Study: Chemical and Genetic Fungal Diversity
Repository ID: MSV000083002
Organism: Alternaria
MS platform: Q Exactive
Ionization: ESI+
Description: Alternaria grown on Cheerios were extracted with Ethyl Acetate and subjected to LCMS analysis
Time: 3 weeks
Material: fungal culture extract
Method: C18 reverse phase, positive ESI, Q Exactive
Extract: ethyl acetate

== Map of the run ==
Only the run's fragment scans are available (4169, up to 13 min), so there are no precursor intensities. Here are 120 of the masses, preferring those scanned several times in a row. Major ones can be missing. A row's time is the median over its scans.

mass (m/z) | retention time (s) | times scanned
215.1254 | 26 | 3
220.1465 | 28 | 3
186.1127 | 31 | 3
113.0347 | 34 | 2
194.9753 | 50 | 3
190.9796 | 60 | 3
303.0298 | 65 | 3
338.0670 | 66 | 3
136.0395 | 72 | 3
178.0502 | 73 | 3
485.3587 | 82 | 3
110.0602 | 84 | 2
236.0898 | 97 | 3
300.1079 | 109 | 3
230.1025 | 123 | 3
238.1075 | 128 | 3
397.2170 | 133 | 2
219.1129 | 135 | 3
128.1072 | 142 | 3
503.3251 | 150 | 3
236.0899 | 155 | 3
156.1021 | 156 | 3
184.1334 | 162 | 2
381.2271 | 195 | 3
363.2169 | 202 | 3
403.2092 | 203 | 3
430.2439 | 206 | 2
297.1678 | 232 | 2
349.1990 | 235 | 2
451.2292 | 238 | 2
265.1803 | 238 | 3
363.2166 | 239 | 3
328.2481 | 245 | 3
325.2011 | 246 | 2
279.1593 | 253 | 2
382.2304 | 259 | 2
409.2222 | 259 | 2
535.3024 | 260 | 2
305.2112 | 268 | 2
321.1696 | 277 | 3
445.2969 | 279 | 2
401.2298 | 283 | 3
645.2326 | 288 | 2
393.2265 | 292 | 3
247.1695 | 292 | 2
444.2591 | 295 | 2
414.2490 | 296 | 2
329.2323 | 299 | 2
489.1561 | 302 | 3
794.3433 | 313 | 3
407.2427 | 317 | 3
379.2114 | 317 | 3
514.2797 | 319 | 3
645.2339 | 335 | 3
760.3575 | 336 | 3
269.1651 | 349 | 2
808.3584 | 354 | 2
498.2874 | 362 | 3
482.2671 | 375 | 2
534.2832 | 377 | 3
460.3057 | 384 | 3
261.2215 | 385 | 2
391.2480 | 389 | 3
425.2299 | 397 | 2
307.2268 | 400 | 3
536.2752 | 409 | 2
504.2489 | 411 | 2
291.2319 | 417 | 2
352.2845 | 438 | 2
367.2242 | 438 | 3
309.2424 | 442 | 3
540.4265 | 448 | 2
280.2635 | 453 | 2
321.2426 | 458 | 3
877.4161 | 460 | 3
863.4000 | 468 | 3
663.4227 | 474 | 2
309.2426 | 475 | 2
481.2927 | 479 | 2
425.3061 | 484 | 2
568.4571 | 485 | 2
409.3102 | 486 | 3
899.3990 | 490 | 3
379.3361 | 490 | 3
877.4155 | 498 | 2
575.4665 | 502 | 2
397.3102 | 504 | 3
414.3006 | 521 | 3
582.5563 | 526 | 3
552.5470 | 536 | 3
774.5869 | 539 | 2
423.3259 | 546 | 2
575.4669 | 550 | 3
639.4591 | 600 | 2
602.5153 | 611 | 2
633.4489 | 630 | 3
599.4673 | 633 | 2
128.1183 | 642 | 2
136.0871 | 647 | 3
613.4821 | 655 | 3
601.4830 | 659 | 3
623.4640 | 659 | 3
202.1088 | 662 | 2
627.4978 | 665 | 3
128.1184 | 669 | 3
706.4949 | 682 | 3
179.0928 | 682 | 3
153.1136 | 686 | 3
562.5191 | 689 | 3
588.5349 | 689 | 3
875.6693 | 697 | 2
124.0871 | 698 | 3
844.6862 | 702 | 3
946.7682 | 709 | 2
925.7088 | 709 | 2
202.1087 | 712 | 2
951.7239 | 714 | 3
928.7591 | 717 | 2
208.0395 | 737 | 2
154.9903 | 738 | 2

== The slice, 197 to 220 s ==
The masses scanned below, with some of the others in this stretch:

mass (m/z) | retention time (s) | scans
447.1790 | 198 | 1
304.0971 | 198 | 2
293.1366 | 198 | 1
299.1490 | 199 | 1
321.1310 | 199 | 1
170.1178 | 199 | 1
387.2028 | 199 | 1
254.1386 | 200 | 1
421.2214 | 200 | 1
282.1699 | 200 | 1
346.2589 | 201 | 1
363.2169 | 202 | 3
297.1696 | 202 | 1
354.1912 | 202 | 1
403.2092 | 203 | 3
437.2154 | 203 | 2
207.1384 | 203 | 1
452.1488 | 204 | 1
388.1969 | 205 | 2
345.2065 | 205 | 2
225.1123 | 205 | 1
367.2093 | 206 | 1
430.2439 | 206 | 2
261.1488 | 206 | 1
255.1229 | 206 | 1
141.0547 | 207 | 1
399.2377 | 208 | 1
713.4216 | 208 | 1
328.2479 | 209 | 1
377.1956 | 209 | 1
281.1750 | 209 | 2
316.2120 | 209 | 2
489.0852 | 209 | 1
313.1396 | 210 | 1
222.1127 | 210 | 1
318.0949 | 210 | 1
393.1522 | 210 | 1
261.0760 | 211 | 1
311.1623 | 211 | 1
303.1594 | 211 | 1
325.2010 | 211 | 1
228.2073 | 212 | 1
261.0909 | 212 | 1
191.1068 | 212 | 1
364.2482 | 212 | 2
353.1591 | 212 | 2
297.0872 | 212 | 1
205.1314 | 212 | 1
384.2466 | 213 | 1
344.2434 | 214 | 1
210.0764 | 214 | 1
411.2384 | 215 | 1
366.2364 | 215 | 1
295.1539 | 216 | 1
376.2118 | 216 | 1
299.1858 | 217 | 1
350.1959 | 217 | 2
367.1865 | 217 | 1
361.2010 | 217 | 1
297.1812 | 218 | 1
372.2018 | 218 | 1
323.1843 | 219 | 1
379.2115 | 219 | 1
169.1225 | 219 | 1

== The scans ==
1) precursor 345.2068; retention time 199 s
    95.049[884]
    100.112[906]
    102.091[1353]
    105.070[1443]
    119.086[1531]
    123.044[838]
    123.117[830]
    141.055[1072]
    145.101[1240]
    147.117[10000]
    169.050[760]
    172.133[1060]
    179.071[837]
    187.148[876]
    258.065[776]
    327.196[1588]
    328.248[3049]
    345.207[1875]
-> The ion is C21H29O4+.
Peak assignments:
- 95.049 = C6H7O+
- 105.070 = C8H9+
- 119.086 = C9H11+
- 123.044 = C7H7O2+
- 123.117 = C9H15+
- 141.055 = C7H9O3+
- 145.101 = C11H13+
- 147.117 = C11H15+
- 169.050 = C8H9O4+
- 179.071 = C10H11O3+
- 187.148 = C14H19+
- 327.196 = C21H27O3+ (loss of H2O)
- 345.207 = C21H29O4+ precursor

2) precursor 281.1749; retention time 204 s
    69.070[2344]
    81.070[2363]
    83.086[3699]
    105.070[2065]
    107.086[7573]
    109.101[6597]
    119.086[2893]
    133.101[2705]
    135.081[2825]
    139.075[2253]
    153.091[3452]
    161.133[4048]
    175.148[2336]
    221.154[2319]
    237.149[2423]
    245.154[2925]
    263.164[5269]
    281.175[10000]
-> The ion is C16H25O4+.
Peak assignments:
- 69.070 = C5H9+
- 81.070 = C6H9+
- 83.086 = C6H11+
- 105.070 = C8H9+
- 107.086 = C8H11+
- 109.101 = C8H13+
- 119.086 = C9H11+
- 133.101 = C10H13+
- 135.081 = C9H11O+
- 139.075 = C8H11O2+
- 153.091 = C9H13O2+
- 161.133 = C12H17+
- 175.148 = C13H19+
- 221.154 = C14H21O2+ (loss of C2H4O2)
- 237.149 = C14H21O3+ (loss of C2H4O)
- 245.154 = C16H21O2+ (loss of 2 H2O)
- 263.164 = C16H23O3+ (loss of H2O)
- 281.175 = C16H25O4+ precursor

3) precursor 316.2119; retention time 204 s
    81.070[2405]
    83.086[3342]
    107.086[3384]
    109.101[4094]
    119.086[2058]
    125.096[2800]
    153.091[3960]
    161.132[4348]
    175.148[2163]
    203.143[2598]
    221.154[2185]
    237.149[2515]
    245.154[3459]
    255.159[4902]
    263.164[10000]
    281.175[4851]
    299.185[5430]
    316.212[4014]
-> The ion is C16H30NO5+.
Peak assignments:
- 81.070 = C6H9+
- 83.086 = C6H11+
- 107.086 = C8H11+
- 109.101 = C8H13+
- 119.086 = C9H11+
- 125.096 = C8H13O+
- 153.091 = C9H13O2+
- 161.132 = C12H17+
- 175.148 = C13H19+
- 203.143 = C14H19O+
- 221.154 = C14H21O2+
- 237.149 = C14H21O3+
- 245.154 = C16H21O2+
- 255.159 = C14H23O4+ (loss of C2H7NO)
- 263.164 = C16H23O3+ (loss of 2 H2O + NH3)
- 281.175 = C16H25O4+ (loss of H2O + NH3)
- 299.185 = C16H27O5+ (loss of NH3)
- 316.212 = C16H30NO5+ precursor

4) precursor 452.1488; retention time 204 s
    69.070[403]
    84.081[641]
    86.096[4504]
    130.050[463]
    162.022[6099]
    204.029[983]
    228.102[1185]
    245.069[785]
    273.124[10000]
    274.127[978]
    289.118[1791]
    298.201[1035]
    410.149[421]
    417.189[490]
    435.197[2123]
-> Ranked ion formulas (unconfirmed): C20H26N3O7S+, score 0.66. If right, neutral C20H25N3O7S, [M+H]+. If C20H26N3O7S+: fragment formulas: 289.118 C15H17N2O4+, 273.124 C15H17N2O3+, 245.069 C7H17O7S+, 162.022 C5H8NO3S+, 130.050 C5H8NO3+, 86.096 C5H12N+, 84.081 C5H10N+, 69.070 C5H9+.

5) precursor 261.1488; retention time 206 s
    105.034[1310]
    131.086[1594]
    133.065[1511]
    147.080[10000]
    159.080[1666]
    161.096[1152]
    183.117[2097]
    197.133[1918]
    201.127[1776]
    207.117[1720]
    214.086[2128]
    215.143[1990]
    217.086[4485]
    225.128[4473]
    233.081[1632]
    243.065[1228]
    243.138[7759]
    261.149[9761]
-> The ion is C16H21O3+.
Peak assignments:
- 105.034 = C7H5O+
- 131.086 = C10H11+
- 133.065 = C9H9O+
- 147.080 = C10H11O+
- 159.080 = C11H11O+
- 161.096 = C11H13O+
- 183.117 = C14H15+ (loss of C2H6O3)
- 197.133 = C15H17+ (loss of CH2O2 + H2O)
- 201.127 = C14H17O+ (loss of C2H4O2)
- 207.117 = C16H15+ (loss of 3 H2O)
- 215.143 = C15H19O+ (loss of CH2O2)
- 217.086 = C13H13O3+ (loss of C3H8)
- 225.128 = C16H17O+ (loss of 2 H2O)
- 243.138 = C16H19O2+ (loss of H2O)
- 261.149 = C16H21O3+ precursor

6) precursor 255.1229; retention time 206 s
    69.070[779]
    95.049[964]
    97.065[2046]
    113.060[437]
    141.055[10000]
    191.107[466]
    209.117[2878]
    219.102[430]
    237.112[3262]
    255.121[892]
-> The ion is C13H19O5+.
Peak assignments:
- 69.070 = C5H9+
- 95.049 = C6H7O+
- 97.065 = C6H9O+
- 113.060 = C6H9O2+
- 141.055 = C7H9O3+
- 191.107 = C12H15O2+ (loss of CH2O2 + H2O)
- 209.117 = C12H17O3+ (loss of CH2O2)
- 219.102 = C13H15O3+ (loss of 2 H2O)
- 237.112 = C13H17O4+ (loss of H2O)
- 255.121 = C13H19O5+ precursor

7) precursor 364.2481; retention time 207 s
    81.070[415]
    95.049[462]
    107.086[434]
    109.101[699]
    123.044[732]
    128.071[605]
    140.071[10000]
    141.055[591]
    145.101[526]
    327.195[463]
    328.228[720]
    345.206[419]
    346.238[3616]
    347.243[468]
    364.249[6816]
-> The ion is C21H34NO4+.
Peak assignments:
- 81.070 = C6H9+
- 95.049 = C6H7O+
- 107.086 = C8H11+
- 109.101 = C8H13+
- 123.044 = C7H7O2+
- 128.071 = C6H10NO2+
- 140.071 = C7H10NO2+
- 141.055 = C7H9O3+
- 145.101 = C11H13+
- 328.228 = C21H30NO2+ (loss of 2 H2O)
- 346.238 = C21H32NO3+ (loss of H2O)
- 364.249 = C21H34NO4+ precursor

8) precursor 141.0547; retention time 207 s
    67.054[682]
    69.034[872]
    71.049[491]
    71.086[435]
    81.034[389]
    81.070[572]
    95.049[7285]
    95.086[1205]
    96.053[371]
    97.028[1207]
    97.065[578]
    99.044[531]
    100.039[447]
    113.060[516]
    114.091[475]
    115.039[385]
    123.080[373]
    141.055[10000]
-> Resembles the [M+H]+ spectrum of 2-(hydroxymethyl)benzoic acid (O=C(O)c1ccccc1CO, m/z 153.0546); the precursor differs by -C. Ion C7H9O3+, neutral C7H8O3. Treat the relationship as a lead only.
Peak assignments:
- 67.054 = C5H7+ (loss of C2H2O3)
- 69.034 = C4H5O+ (loss of C3H4O2)
- 71.049 = C4H7O+ (loss of C3H2O2)
- 81.034 = C5H5O+ (loss of C2H4O2)
- 95.049 = C6H7O+ (loss of CH2O2)
- 97.028 = C5H5O2+ (loss of C2H4O)
- 97.065 = C6H9O+ (loss of CO2)
- 99.044 = C5H7O2+ (loss of C2H2O)
- 113.060 = C6H9O2+ (loss of CO)
- 141.055 = C7H9O3+ precursor

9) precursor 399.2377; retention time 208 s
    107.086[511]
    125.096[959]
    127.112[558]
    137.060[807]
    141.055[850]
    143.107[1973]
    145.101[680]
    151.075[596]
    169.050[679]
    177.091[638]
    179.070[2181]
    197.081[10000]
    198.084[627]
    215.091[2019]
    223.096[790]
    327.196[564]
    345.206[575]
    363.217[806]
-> Ion C21H35O7+, likely [M+H]+ of C21H34O7; structure open.
Peak assignments:
- 107.086 = C8H11+
- 125.096 = C8H13O+
- 127.112 = C8H15O+
- 137.060 = C8H9O2+
- 141.055 = C7H9O3+
- 143.107 = C8H15O2+
- 145.101 = C11H13+
- 151.075 = C9H11O2+
- 169.050 = C8H9O4+
- 177.091 = C11H13O2+
- 179.070 = C10H11O3+
- 197.081 = C10H13O4+
- 215.091 = C10H15O5+
- 223.096 = C12H15O4+
- 327.196 = C21H27O3+
- 345.206 = C21H29O4+ (loss of 3 H2O)
- 363.217 = C21H31O5+ (loss of 2 H2O)

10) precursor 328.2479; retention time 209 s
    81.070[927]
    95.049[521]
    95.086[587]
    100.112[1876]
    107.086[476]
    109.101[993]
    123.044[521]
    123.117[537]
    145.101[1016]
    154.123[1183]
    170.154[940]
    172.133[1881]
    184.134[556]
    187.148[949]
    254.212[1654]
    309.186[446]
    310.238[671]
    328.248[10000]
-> The ion is C18H34NO4+.
Peak assignments:
- 81.070 = C6H9+
- 95.049 = C6H7O+
- 95.086 = C7H11+
- 100.112 = C6H14N+
- 107.086 = C8H11+
- 109.101 = C8H13+
- 123.044 = C7H7O2+
- 123.117 = C9H15+
- 145.101 = C11H13+
- 154.123 = C9H16NO+
- 170.154 = C10H20NO+
- 172.133 = C9H18NO2+
- 184.134 = C10H18NO2+
- 254.212 = C15H28NO2+ (loss of C3H6O2)
- 310.238 = C18H32NO3+ (loss of H2O)
- 328.248 = C18H34NO4+ precursor

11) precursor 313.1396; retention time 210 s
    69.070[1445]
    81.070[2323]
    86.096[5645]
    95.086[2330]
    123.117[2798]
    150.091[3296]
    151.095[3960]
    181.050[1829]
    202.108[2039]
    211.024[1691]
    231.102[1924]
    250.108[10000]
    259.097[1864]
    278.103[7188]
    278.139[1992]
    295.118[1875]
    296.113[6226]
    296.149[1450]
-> The ion is C14H21N2O6+.
Peak assignments:
- 69.070 = C5H9+
- 81.070 = C6H9+
- 86.096 = C5H12N+
- 95.086 = C7H11+
- 123.117 = C9H15+
- 150.091 = C9H12NO+
- 181.050 = C9H9O4+
- 202.108 = C9H16NO4+
- 211.024 = C9H7O6+
- 250.108 = C13H16NO4+ (loss of CH5NO2)
- 278.103 = C14H16NO5+ (loss of H2O + NH3)
- 296.113 = C14H18NO6+ (loss of NH3)

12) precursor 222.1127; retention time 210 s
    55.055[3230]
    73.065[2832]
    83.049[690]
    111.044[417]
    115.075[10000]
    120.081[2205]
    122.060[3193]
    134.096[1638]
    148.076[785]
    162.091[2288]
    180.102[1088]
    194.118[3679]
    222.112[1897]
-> The ion is C12H16NO3+.
Peak assignments:
- 55.055 = C4H7+
- 73.065 = C4H9O+
- 83.049 = C5H7O+
- 111.044 = C6H7O2+
- 115.075 = C6H11O2+
- 120.081 = C8H10N+
- 122.060 = C7H8NO+
- 134.096 = C9H12N+ (loss of C3H4O3)
- 148.076 = C9H10NO+ (loss of C3H6O2)
- 162.091 = C10H12NO+ (loss of C2H4O2)
- 180.102 = C10H14NO2+ (loss of C2H2O)
- 194.118 = C11H16NO2+ (loss of CO)
- 222.112 = C12H16NO3+ precursor

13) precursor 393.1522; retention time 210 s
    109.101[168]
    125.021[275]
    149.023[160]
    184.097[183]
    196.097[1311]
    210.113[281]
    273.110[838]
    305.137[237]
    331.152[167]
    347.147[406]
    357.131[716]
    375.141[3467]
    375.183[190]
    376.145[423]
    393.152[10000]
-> Ion C18H26NaO8+, likely [M+Na]+ of C18H26O8; structure open.
Peak assignments:
- 109.101 = C8H13+
- 125.021 = C4H6NaO3+
- 149.023 = C8H5O3+
- 273.110 = C14H18NaO4+
- 305.137 = C15H22NaO5+ (loss of C3H4O3)
- 331.152 = C17H24NaO5+ (loss of CH2O3)
- 347.147 = C17H24NaO6+ (loss of CH2O2)
- 375.141 = C18H24NaO7+ (loss of H2O)
- 393.152 = C18H26NaO8+ precursor

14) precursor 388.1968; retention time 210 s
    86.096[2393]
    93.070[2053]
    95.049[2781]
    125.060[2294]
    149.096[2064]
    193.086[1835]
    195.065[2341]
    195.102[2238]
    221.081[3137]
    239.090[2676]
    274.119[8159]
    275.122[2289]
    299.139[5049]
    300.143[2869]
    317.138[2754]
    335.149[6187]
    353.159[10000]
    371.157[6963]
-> The ion is C18H30NO8+.
Peak assignments:
- 93.070 = C7H9+
- 95.049 = C6H7O+
- 125.060 = C7H9O2+
- 149.096 = C10H13O+
- 193.086 = C11H13O3+
- 195.065 = C10H11O4+
- 195.102 = C11H15O3+
- 317.138 = C18H21O5+
- 335.149 = C18H23O6+ (loss of 2 H2O + NH3)
- 353.159 = C18H25O7+ (loss of H2O + NH3)

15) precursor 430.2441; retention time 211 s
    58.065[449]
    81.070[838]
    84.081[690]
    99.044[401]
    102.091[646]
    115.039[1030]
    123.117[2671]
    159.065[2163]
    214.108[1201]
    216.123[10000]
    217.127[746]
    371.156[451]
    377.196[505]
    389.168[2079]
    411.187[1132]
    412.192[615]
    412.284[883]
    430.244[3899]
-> [M+H]+ of C21H35NO8, probably COC(=O)CCC(=O)OCCN1C(C)(C)CC(OC(=O)CCC(=O)OC)CC1(C)C.
Ranked candidates for C21H35NO8 [M+H]+:
- 74% COC(=O)CCC(=O)OCCN1C(C)(C)CC(OC(=O)CCC(=O)OC)CC1(C)C
- 26% something else
Peak assignments:
- 58.065 = C3H8N+
- 81.070 = C6H9+
- 84.081 = C5H10N+ tetrahydropyridinium (piperidine type)
- 99.044 = C5H7O2+
- 102.091 = C5H12NO+
- 115.039 = C5H7O3+
- 123.117 = C9H15+
- 159.065 = C7H11O4+
- 214.108 = C10H16NO4+
- 216.123 = C10H18NO4+
- 377.196 = C21H29O6+ (loss of 2 H2O + NH3)
- 430.244 = C21H36NO8+ precursor

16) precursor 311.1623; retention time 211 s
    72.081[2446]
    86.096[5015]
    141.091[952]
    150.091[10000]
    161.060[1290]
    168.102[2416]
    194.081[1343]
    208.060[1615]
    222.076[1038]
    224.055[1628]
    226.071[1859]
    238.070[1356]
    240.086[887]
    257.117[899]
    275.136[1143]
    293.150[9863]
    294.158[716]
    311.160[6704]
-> By mass alone: 150.091 C9H12NO+, 141.091 C8H13O2+, 86.096 C5H12N+, 72.081 C4H10N+. Often a marker: 86.096 (leucine or isoleucine immonium); isomers are possible.

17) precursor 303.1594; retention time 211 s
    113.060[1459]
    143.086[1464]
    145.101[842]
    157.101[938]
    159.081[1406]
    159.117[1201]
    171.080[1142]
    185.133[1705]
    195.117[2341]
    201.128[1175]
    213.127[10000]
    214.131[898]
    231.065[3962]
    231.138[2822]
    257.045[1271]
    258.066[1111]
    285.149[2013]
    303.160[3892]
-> The ion is C18H23O4+.
Peak assignments:
- 113.060 = C6H9O2+
- 143.086 = C11H11+
- 145.101 = C11H13+
- 157.101 = C12H13+
- 159.081 = C11H11O+
- 159.117 = C12H15+
- 171.080 = C12H11O+
- 185.133 = C14H17+
- 195.117 = C15H15+
- 201.128 = C14H17O+
- 213.127 = C15H17O+ (loss of C3H6O3)
- 231.065 = C13H11O4+ (loss of C5H12)
- 231.138 = C15H19O2+ (loss of C3H4O2)
- 285.149 = C18H21O3+ (loss of H2O)
- 303.160 = C18H23O4+ precursor

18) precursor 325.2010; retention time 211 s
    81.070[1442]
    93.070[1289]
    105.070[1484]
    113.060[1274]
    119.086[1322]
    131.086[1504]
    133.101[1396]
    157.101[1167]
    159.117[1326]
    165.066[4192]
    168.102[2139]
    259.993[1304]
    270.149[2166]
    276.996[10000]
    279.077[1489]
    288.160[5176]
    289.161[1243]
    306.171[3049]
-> Ion formula probably C18H29O5+. A better scan would help confirm this. Much of the strong signal is not assigned to this ion.

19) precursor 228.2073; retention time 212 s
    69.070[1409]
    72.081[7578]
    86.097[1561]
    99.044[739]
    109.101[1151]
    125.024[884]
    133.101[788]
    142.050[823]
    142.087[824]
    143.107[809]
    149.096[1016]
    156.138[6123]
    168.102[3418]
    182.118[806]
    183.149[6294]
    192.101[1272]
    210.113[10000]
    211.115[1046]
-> The ion is C12H26N3O+. A better scan would help confirm this.
Peak assignments:
- 69.070 = C5H9+
- 72.081 = C4H10N+
- 86.097 = C5H12N+
- 109.101 = C8H13+
- 156.138 = C9H18NO+ (loss of C3H8N2)
- 183.149 = C10H19N2O+ (loss of C2H7N)

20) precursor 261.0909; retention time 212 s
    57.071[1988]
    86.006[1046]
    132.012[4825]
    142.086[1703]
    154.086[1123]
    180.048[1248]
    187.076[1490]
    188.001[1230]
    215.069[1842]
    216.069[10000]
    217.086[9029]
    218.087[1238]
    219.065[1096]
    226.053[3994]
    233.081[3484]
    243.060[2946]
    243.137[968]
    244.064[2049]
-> Precursor loses NH3 to 244.064, H2O + NH3 to 226.053, CH3NO to 216.069. By mass alone: 154.086 C8H12NO2+, 142.086 C7H12NO2+.

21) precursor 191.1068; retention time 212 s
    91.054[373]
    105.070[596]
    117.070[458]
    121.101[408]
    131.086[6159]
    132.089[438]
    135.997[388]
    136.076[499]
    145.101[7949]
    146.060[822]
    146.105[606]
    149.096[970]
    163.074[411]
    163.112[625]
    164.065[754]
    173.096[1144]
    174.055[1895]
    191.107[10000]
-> The ion is C12H15O2+. Possibly formed in the source.
Peak assignments:
- 91.054 = C7H7+
- 105.070 = C8H9+ (loss of C4H6O2)
- 117.070 = C9H9+ (loss of C3H6O2)
- 131.086 = C10H11+ (loss of C2H4O2)
- 145.101 = C11H13+ (loss of CH2O2)
- 149.096 = C10H13O+ (loss of C2H2O)
- 163.112 = C11H15O+ (loss of CO)
- 173.096 = C12H13O+ (loss of H2O)
- 191.107 = C12H15O2+ precursor

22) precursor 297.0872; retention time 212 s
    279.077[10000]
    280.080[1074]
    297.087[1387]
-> Ion C16H13N2O4+, likely [M+H]+ of C16H12N2O4; structure open.
Ranked candidates for C16H12N2O4 [M+H]+:
- 13% 3-hydroxy-3-(3-hydroxy-2-oxo-1H-indol-3-yl)-1H-indol-2-one, O=C1Nc2ccccc2C1(O)C1(O)C(=O)Nc2ccccc21
- 87% something else
Peak assignments:
- 279.077 = C16H11N2O3+ (loss of H2O)
- 297.087 = C16H13N2O4+ precursor

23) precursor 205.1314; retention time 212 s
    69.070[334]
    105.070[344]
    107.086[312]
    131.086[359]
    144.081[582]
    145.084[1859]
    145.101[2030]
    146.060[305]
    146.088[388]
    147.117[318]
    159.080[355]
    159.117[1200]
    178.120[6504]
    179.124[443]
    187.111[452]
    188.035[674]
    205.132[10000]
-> Ion formula probably C10H18N2NaO+. A better scan would help confirm this.
Peak assignments:
- 69.070 = C5H9+
- 105.070 = C8H9+
- 107.086 = C8H11+ (loss of C2H7N2NaO)
- 131.086 = C10H11+
- 178.120 = C9H17NNaO+ (loss of HCN)
- 205.132 = C10H18N2NaO+ precursor

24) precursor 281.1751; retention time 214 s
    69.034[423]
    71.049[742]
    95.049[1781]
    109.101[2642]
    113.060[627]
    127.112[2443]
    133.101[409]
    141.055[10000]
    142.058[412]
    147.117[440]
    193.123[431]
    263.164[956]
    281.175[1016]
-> The ion is C16H25O4+.
Peak assignments:
- 69.034 = C4H5O+
- 71.049 = C4H7O+
- 95.049 = C6H7O+
- 109.101 = C8H13+
- 113.060 = C6H9O2+
- 127.112 = C8H15O+
- 133.101 = C10H13+
- 141.055 = C7H9O3+
- 147.117 = C11H15+
- 193.123 = C12H17O2+ (loss of C4H8O2)
- 263.164 = C16H23O3+ (loss of H2O)
- 281.175 = C16H25O4+ precursor

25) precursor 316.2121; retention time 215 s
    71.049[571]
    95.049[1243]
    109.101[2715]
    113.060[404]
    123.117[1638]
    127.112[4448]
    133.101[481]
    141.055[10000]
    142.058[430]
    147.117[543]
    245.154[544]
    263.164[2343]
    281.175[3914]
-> Ion C16H30NO5+, likely [M+NH4]+ of C16H26O5; structure open.
Peak assignments:
- 71.049 = C4H7O+
- 95.049 = C6H7O+
- 109.101 = C8H13+
- 113.060 = C6H9O2+
- 123.117 = C9H15+
- 127.112 = C8H15O+
- 133.101 = C10H13+
- 141.055 = C7H9O3+
- 147.117 = C11H15+
- 245.154 = C16H21O2+
- 263.164 = C16H23O3+ (loss of 2 H2O + NH3)
- 281.175 = C16H25O4+ (loss of H2O + NH3)

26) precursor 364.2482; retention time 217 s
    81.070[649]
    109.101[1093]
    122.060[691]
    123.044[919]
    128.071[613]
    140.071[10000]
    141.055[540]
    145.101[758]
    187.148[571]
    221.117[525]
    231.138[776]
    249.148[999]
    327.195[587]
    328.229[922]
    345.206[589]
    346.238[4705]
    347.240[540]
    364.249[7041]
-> The ion is C21H34NO4+.
Peak assignments:
- 81.070 = C6H9+
- 109.101 = C8H13+
- 122.060 = C7H8NO+
- 123.044 = C7H7O2+
- 128.071 = C6H10NO2+
- 140.071 = C7H10NO2+
- 141.055 = C7H9O3+
- 145.101 = C11H13+
- 187.148 = C14H19+
- 221.117 = C13H17O3+
- 231.138 = C15H19O2+
- 249.148 = C15H21O3+
- 346.238 = C21H32NO3+ (loss of H2O)
- 364.249 = C21H34NO4+ precursor

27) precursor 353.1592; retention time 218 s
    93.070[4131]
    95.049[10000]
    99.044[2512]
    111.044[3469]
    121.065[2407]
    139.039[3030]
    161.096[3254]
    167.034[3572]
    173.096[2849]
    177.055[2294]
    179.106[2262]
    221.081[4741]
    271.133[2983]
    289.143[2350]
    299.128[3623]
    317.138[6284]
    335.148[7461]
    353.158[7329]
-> Ion C18H25O7+, likely [M+H]+ of C18H24O7; structure open.
Peak assignments:
- 93.070 = C7H9+
- 95.049 = C6H7O+
- 99.044 = C5H7O2+
- 111.044 = C6H7O2+
- 121.065 = C8H9O+
- 139.039 = C7H7O3+
- 161.096 = C11H13O+
- 167.034 = C8H7O4+
- 173.096 = C12H13O+
- 177.055 = C10H9O3+
- 179.106 = C11H15O2+
- 221.081 = C12H13O4+
- 271.133 = C17H19O3+
- 289.143 = C17H21O4+ (loss of CH2O2 + H2O)
- 299.128 = C18H19O4+ (loss of 3 H2O)
- 317.138 = C18H21O5+ (loss of 2 H2O)
- 335.148 = C18H23O6+ (loss of H2O)
- 353.158 = C18H25O7+ precursor

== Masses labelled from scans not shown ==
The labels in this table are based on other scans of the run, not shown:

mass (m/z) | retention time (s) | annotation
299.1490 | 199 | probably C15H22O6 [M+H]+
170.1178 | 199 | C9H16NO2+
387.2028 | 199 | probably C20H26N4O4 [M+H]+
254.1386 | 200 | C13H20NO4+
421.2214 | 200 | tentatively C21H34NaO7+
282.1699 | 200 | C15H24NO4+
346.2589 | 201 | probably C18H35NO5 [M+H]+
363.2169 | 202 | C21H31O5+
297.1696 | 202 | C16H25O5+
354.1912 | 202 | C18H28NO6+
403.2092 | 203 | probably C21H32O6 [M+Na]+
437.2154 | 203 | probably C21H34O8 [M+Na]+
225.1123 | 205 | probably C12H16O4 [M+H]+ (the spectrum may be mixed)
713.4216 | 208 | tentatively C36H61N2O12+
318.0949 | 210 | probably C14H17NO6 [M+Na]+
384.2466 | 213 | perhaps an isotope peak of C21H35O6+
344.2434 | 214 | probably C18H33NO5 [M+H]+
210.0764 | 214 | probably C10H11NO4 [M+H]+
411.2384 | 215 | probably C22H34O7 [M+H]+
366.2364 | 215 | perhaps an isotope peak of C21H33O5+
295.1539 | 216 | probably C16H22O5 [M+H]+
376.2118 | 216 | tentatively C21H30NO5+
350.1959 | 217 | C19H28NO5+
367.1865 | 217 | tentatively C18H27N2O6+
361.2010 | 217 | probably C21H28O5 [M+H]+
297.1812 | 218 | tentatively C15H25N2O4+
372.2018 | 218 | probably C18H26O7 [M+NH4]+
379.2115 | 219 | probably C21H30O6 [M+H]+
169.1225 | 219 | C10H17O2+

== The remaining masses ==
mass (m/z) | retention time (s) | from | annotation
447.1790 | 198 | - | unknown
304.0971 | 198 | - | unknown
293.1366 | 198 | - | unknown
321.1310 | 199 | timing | probably [M+Na]+ of the molecule that gives 299.1490 (C15H22O6)
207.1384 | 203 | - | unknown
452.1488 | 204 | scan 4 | unknown
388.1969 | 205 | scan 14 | C18H30NO8+
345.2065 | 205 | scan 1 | C21H29O4+
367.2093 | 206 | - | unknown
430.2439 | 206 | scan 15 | likely COC(=O)CCC(=O)OCCN1C(C)(C)CC(OC(=O)CCC(=O)OC)CC1(C)C, C21H35NO8 [M+H]+, usually a lab contaminant
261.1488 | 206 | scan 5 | C16H21O3+
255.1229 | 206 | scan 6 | C13H19O5+
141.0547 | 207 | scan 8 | probably C7H8O3 [M+H]+
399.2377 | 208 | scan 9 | probably C21H34O7 [M+H]+
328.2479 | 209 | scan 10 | C18H34NO4+
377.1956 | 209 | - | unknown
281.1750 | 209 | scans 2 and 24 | C16H25O4+
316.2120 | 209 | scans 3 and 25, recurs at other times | probably C16H26O5 [M+NH4]+ (perhaps background, or a peak's tail)
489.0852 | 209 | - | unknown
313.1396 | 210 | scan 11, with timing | probably [M+NH4]+ of the molecule that gives 318.0949 (C14H17NO6)
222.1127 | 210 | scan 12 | C12H16NO3+
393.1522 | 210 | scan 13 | probably C18H26O8 [M+Na]+
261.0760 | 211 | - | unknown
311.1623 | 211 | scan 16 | unknown
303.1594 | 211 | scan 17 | C18H23O4+
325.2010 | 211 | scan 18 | tentatively C18H29O5+ (the spectrum may be mixed)
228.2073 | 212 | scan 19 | probably C12H26N3O+
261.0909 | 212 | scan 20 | unknown
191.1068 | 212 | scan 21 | C12H15O2+
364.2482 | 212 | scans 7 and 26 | C21H34NO4+
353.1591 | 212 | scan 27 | probably C18H24O7 [M+H]+
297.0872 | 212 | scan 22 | probably C16H12N2O4 [M+H]+
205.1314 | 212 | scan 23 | tentatively C10H18N2NaO+
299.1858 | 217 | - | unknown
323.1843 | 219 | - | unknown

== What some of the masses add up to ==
- At 199 s, 2 masses probably come from one molecule, C15H22O6: 299.1490 [M+H]+ and 321.1310 [M+Na]+.
- At 210 s, 2 masses probably come from one molecule, C14H17NO6: 318.0949 [M+Na]+ and 313.1396 [M+NH4]+.